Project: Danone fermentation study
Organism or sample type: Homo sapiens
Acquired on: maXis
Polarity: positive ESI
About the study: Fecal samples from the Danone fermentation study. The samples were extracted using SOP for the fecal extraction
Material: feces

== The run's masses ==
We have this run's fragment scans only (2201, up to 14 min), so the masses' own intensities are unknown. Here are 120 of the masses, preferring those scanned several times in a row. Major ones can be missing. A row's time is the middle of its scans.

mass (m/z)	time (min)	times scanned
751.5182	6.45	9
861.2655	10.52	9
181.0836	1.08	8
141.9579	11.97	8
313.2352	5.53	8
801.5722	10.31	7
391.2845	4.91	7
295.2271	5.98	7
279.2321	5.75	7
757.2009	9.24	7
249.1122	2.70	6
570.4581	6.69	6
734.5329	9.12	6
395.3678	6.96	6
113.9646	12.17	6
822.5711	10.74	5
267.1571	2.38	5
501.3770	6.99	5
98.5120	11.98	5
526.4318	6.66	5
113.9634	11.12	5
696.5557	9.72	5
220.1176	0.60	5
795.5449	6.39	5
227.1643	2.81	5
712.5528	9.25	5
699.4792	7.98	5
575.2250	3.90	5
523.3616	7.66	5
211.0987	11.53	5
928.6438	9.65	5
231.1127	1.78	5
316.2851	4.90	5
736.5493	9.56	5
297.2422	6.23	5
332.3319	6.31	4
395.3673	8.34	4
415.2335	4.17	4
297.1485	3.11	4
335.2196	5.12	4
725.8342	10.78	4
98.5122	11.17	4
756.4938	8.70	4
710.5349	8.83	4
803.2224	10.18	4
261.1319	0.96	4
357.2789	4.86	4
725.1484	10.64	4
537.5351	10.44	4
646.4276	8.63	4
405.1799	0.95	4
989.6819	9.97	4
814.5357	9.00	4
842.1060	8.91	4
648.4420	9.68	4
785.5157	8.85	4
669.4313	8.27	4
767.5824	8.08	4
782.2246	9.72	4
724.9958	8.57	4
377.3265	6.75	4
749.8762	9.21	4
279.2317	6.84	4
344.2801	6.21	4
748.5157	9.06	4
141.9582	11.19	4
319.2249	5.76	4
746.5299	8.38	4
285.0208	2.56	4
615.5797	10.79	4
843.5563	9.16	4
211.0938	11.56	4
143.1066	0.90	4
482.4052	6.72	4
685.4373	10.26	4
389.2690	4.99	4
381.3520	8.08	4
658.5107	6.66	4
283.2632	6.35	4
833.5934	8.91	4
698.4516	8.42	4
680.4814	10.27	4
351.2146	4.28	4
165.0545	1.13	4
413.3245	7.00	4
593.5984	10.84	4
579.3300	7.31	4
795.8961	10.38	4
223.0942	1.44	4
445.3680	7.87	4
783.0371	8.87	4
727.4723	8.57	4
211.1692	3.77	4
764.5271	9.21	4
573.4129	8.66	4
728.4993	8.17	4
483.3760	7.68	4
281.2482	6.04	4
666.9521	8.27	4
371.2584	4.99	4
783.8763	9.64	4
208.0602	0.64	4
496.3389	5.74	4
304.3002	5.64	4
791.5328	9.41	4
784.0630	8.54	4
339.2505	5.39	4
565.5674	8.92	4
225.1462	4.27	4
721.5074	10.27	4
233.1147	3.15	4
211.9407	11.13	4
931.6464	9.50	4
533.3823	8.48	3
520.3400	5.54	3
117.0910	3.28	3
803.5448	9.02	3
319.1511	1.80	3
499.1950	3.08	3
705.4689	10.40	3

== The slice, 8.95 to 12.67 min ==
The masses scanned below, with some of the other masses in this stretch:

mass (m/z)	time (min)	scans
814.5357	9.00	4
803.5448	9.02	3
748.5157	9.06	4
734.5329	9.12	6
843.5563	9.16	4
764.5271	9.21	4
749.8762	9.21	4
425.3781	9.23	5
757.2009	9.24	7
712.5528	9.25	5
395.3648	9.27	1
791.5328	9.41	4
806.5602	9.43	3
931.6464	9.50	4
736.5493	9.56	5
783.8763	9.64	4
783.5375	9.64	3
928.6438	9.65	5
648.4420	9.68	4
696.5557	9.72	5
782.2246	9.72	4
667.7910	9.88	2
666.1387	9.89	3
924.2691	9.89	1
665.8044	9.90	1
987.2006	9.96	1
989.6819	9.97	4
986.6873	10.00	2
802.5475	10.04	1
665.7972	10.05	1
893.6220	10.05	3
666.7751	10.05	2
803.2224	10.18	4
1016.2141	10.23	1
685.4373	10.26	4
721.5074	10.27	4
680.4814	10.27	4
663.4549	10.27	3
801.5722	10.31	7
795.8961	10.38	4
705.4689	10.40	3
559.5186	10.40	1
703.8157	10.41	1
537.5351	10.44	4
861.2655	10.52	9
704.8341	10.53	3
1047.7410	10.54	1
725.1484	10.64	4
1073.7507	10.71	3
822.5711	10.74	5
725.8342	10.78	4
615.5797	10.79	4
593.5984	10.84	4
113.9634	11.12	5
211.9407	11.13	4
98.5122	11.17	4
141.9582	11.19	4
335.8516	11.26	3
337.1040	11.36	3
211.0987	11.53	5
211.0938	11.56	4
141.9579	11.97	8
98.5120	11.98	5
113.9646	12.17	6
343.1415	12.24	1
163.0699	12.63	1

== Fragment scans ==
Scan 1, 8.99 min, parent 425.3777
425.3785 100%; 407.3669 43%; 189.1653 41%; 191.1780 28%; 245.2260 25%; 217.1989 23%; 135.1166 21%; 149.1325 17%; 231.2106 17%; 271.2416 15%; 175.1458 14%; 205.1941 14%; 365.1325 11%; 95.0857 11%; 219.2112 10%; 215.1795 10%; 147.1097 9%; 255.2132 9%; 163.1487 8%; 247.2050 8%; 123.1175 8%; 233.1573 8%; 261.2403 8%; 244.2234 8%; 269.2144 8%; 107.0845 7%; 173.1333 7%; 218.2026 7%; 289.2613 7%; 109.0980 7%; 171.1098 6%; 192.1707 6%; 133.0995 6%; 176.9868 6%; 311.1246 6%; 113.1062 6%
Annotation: Composition C30H49O+; not identified further.

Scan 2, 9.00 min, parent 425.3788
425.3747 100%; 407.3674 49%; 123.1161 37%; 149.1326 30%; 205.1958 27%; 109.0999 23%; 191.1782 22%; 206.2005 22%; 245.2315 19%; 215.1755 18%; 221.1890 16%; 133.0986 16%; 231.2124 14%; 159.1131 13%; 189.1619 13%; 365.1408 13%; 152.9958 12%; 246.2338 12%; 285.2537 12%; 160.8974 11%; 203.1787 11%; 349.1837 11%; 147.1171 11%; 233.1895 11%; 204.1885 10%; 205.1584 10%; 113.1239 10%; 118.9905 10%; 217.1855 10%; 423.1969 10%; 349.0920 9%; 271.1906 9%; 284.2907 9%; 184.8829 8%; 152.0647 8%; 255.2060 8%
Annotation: Precursor loses H2O to 407.3674. Fragments with one fitting formula: 159.1131 C7H15N2O2+, 149.1326 C11H17+, 147.1171 C11H15+.

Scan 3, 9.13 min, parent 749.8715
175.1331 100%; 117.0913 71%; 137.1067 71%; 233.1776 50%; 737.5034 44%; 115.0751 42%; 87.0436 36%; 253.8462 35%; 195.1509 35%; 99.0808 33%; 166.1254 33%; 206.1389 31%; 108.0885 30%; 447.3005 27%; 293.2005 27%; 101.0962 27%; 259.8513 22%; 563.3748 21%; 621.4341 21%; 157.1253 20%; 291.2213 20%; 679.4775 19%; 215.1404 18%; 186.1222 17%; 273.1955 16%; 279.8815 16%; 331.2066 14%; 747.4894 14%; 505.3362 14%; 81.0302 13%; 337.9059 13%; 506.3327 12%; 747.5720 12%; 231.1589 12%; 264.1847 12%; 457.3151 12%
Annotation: Fragments with one fitting formula: 117.0913 C6H13O2+, 115.0751 C6H11O2+, 101.0962 C6H13O+, 99.0808 C6H11O+, 87.0436 C4H7O2+.

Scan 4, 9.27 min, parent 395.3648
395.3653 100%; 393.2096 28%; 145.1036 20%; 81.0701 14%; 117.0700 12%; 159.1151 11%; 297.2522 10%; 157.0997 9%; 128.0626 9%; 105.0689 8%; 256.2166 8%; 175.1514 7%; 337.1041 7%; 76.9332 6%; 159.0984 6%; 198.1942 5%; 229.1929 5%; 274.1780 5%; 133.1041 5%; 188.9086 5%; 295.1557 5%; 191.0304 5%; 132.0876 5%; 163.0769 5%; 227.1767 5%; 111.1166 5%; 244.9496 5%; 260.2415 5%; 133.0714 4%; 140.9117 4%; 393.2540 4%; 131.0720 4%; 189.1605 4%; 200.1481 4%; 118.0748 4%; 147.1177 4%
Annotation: Ion formula probably C27H48Na+.

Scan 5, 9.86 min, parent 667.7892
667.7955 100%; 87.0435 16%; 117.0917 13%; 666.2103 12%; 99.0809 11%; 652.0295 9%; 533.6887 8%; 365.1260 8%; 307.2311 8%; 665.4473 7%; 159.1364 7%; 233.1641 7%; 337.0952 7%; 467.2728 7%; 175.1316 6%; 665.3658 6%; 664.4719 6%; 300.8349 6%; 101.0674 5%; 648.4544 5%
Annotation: Likely inorganic or metal-containing ion. A better scan would help confirm this.

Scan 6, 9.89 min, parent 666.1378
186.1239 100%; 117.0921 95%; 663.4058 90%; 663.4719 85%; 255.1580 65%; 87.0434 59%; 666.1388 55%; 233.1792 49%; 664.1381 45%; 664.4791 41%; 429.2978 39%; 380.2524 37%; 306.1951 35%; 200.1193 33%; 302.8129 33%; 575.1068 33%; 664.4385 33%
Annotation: Likely inorganic or metal-containing ion. A better scan would help confirm this.

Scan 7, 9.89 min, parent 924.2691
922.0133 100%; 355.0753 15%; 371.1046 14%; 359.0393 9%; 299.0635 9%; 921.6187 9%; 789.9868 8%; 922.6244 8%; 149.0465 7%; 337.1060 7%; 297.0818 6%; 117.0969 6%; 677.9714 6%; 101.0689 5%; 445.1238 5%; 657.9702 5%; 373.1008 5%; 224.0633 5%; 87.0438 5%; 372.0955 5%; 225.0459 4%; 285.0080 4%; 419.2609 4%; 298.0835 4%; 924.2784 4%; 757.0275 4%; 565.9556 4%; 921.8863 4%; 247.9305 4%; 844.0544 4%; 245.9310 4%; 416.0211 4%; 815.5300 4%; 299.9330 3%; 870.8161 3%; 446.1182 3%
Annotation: Likely siloxane background ion. A better scan would help confirm this.

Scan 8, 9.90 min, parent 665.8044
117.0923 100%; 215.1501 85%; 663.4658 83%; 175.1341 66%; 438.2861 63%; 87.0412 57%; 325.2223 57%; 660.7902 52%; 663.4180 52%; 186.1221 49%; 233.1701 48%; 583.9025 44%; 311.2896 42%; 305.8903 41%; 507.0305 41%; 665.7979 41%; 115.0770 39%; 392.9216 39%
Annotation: Likely inorganic or metal-containing ion. A better scan would help confirm this.

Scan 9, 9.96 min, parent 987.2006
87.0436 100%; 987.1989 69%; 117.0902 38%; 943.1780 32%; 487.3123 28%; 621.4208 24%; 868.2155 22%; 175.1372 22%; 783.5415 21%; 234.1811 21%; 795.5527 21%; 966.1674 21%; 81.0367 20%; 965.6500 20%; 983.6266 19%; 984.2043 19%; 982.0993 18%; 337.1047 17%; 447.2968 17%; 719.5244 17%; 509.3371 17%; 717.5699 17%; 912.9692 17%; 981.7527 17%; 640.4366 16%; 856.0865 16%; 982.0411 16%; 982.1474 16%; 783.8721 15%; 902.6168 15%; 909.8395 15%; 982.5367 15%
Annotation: Ion formula probably C42H44NaO26+.

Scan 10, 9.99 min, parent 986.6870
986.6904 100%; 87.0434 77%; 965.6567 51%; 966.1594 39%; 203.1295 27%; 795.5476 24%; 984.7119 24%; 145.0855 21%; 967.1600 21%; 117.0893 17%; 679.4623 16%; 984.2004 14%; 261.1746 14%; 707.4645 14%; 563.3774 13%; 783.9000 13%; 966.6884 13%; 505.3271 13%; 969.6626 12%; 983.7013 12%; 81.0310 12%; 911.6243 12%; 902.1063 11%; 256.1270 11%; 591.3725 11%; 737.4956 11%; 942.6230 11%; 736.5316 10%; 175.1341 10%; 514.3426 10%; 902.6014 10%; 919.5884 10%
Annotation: Precursor loses NH3 to 969.6626. Fragments with one fitting formula: 145.0855 C7H13O3+.

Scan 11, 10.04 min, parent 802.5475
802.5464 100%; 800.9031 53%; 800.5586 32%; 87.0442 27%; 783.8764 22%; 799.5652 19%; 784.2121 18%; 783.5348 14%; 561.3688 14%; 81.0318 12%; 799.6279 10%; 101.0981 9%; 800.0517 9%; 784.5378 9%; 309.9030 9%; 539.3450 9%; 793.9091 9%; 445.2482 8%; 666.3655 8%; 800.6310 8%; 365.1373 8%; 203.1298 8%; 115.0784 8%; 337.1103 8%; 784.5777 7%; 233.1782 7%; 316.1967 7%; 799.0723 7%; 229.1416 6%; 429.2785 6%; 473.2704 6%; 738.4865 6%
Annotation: Precursor loses H2O to 784.5378. Fragments with one fitting formula: 87.0442 C4H7O2+.

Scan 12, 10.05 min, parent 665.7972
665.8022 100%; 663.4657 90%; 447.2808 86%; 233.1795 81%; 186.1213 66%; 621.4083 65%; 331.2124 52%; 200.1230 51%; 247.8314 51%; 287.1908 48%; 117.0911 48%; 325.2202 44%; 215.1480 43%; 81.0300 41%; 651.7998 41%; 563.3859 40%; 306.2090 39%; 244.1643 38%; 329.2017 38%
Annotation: Likely inorganic or metal-containing ion. A better scan would help confirm this.

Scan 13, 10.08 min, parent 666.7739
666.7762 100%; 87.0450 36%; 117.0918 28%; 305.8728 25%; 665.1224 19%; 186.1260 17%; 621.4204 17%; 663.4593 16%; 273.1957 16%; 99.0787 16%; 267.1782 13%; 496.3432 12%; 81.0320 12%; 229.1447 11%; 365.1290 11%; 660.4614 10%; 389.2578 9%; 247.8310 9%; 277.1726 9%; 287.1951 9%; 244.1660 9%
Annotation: Likely inorganic or metal-containing ion. A better scan would help confirm this.

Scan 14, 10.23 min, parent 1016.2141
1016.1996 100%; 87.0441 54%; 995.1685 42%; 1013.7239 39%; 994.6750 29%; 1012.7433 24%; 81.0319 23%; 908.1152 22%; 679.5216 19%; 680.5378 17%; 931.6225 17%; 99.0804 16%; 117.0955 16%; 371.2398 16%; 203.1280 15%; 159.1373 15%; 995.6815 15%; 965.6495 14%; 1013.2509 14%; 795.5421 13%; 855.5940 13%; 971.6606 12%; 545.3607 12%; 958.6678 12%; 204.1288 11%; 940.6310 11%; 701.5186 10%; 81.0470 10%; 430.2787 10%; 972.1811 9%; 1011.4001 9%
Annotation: Fragments with one fitting formula: 99.0804 C6H11O+, 87.0441 C4H7O2+.

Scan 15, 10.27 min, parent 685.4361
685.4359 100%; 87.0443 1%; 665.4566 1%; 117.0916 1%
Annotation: Ion formula probably C42H63NaO4P+. This ion alone may not settle the call.

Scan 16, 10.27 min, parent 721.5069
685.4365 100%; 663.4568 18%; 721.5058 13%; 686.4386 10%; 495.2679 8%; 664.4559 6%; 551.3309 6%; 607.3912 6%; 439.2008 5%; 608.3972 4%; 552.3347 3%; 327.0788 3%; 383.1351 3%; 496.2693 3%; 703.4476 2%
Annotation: Ion formula probably C44H70N2O4P+. This ion alone may not settle the call. Much of the strong signal is not assigned to this ion.

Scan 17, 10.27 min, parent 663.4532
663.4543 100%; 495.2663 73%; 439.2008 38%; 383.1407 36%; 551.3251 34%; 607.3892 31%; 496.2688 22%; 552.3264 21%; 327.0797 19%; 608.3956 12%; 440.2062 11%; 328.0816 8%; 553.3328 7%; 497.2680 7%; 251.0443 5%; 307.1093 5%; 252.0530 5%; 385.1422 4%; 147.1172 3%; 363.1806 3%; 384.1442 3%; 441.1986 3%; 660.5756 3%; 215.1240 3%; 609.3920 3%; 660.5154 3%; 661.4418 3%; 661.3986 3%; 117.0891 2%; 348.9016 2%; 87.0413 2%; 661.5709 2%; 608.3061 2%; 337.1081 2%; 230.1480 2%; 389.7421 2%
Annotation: Tris(2,4-di-tert-butylphenyl)phosphate, C42H63O4P, [M+H]+, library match (level 2). SMILES CC(C)(C)c1ccc(OP(=O)(Oc2ccc(C(C)(C)C)cc2C(C)(C)C)Oc2ccc(C(C)(C)C)cc2C(C)(C)C)c(C(C)(C)C)c1. Class: Organic acids and derivatives / Organic phosphoric acids and derivatives.
Annotated peaks: 663.4543 precursor; 607.3892 C38H56O4P+ loss of C4H8; 495.2663 C30H40O4P+; 383.1407 C22H24O4P+

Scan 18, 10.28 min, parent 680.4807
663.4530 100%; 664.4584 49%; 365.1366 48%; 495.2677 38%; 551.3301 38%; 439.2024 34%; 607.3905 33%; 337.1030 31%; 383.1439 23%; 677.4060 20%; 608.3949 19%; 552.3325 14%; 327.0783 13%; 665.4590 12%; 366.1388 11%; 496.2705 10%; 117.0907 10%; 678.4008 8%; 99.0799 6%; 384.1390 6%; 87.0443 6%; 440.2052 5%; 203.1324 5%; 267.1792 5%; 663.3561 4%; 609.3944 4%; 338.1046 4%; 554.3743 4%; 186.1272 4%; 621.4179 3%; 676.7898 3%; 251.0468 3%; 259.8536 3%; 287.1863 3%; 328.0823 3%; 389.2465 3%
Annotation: Comes out with scan 17, and the two masses fit one molecule, C42H63O4P, as [M+H]+ there and [M+NH4]+ here. [M+NH4]+ of C42H63O4P, probably Tris(2,4-di-tert-butylphenyl)phosphate, CC(C)(C)c1ccc(OP(=O)(Oc2ccc(C(C)(C)C)cc2C(C)(C)C)Oc2ccc(C(C)(C)C)cc2C(C)(C)C)c(C(C)(C)C)c1.

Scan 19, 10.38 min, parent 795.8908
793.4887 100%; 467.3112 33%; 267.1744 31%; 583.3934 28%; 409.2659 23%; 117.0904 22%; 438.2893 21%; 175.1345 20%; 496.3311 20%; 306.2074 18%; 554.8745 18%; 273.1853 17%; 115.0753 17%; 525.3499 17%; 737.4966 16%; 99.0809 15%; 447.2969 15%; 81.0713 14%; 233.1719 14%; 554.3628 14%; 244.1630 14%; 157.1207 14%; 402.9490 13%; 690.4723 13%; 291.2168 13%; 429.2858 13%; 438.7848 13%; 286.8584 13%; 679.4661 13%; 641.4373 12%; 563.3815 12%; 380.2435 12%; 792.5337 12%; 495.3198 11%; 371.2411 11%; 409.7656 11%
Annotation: Fragments with one fitting formula: 115.0753 C6H11O2+, 99.0809 C6H11O+.

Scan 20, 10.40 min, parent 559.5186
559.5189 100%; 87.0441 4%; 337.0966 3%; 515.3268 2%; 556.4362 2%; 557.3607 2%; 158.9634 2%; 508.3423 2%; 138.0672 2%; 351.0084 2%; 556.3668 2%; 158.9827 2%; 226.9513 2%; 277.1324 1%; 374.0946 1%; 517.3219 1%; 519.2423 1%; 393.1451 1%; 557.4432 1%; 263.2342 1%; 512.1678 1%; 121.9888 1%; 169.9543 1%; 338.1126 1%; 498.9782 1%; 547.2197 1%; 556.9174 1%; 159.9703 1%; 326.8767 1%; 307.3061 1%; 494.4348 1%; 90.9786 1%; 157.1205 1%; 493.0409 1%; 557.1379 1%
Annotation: Ion formula probably C34H68N2NaO2+. This ion alone may not settle the call.

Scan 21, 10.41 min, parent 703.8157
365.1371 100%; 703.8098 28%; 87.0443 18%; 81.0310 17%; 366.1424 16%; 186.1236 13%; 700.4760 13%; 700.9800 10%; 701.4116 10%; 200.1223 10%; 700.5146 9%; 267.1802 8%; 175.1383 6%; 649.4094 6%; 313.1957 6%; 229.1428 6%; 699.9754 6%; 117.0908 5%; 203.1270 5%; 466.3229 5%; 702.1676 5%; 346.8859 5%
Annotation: Fragments with one fitting formula: 117.0908 C6H13O2+, 87.0443 C4H7O2+.

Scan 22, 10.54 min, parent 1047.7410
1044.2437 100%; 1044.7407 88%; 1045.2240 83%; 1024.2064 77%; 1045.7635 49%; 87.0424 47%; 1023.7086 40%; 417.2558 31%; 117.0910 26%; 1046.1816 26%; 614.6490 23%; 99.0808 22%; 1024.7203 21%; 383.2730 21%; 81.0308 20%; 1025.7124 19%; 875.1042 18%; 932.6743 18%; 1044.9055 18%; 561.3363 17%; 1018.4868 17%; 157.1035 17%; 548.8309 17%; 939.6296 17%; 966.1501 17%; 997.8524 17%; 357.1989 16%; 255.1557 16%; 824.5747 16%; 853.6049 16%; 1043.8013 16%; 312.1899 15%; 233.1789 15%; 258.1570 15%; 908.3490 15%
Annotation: Fragments with one fitting formula: 117.0910 C6H13O2+, 99.0808 C6H11O+.

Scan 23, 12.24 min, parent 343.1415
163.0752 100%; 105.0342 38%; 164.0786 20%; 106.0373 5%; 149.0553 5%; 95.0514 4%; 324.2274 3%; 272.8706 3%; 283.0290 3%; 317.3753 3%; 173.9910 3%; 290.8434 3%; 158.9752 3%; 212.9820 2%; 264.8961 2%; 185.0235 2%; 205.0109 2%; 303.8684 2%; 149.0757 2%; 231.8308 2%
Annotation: Formula candidates: C16H24ClN2O4+, score 0.09.

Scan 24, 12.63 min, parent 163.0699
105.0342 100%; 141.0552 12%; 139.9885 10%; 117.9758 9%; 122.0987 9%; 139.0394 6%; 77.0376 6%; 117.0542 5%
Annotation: Fragments with one fitting formula: 117.0542 C5H9O3+.

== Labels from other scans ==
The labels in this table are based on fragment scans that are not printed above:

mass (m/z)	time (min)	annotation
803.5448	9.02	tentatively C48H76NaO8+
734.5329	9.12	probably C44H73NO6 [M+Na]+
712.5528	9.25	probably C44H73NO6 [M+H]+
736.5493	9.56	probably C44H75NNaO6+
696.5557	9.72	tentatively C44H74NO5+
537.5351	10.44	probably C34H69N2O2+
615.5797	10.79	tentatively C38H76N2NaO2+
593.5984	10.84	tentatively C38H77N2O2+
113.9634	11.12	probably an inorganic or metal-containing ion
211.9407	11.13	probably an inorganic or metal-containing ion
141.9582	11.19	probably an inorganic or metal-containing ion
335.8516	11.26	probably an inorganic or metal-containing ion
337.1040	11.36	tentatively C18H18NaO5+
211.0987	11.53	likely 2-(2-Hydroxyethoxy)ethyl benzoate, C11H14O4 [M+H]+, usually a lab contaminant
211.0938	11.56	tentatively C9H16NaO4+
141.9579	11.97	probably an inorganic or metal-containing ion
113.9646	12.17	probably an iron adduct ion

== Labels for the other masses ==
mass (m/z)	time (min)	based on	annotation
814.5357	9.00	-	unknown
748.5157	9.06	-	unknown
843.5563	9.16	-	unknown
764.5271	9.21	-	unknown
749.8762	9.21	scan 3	unknown
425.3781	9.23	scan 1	probably C30H49O+
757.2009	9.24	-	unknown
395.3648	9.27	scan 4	tentatively C27H48Na+
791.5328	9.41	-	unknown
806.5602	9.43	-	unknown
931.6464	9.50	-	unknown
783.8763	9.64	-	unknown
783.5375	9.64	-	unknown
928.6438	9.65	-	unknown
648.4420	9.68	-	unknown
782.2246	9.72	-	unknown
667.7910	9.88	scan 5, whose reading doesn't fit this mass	unknown
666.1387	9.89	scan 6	probably an inorganic or metal-containing ion
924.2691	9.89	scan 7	probably a siloxane background ion
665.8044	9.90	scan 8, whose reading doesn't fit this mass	unknown
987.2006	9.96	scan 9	tentatively C42H44NaO26+
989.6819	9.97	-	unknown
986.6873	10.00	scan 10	unknown
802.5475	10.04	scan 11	unknown
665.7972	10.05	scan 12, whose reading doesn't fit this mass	unknown
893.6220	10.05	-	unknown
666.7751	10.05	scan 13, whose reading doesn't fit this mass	unknown
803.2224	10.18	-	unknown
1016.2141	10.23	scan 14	unknown
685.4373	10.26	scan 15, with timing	probably [M+Na]+ of the molecule that gives 663.4549 (putatively Tris(2,4-di-tert-butylphenyl)phosphate), usually a lab contaminant
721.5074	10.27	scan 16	tentatively C44H70N2O4P+ (the spectrum may be mixed)
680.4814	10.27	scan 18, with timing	probably [M+NH4]+ of the molecule that gives 663.4549 (putatively Tris(2,4-di-tert-butylphenyl)phosphate), usually a lab contaminant
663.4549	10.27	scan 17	putatively Tris(2,4-di-tert-butylphenyl)phosphate, C42H63O4P [M+H]+, usually a lab contaminant
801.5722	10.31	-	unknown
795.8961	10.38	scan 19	unknown
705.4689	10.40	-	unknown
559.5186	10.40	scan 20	tentatively C34H68N2NaO2+
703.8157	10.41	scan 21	unknown
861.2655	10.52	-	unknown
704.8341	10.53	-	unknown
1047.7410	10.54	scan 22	unknown
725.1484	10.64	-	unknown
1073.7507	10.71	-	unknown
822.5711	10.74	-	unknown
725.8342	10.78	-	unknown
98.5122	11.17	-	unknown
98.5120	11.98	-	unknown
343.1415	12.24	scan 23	unknown
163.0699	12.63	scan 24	unknown

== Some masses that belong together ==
- At 10.27 min, 3 masses probably come from one molecule, putatively Tris(2,4-di-tert-butylphenyl)phosphate (C42H63O4P), usually a lab contaminant: 663.4549 [M+H]+, 685.4373 [M+Na]+ and 680.4814 [M+NH4]+.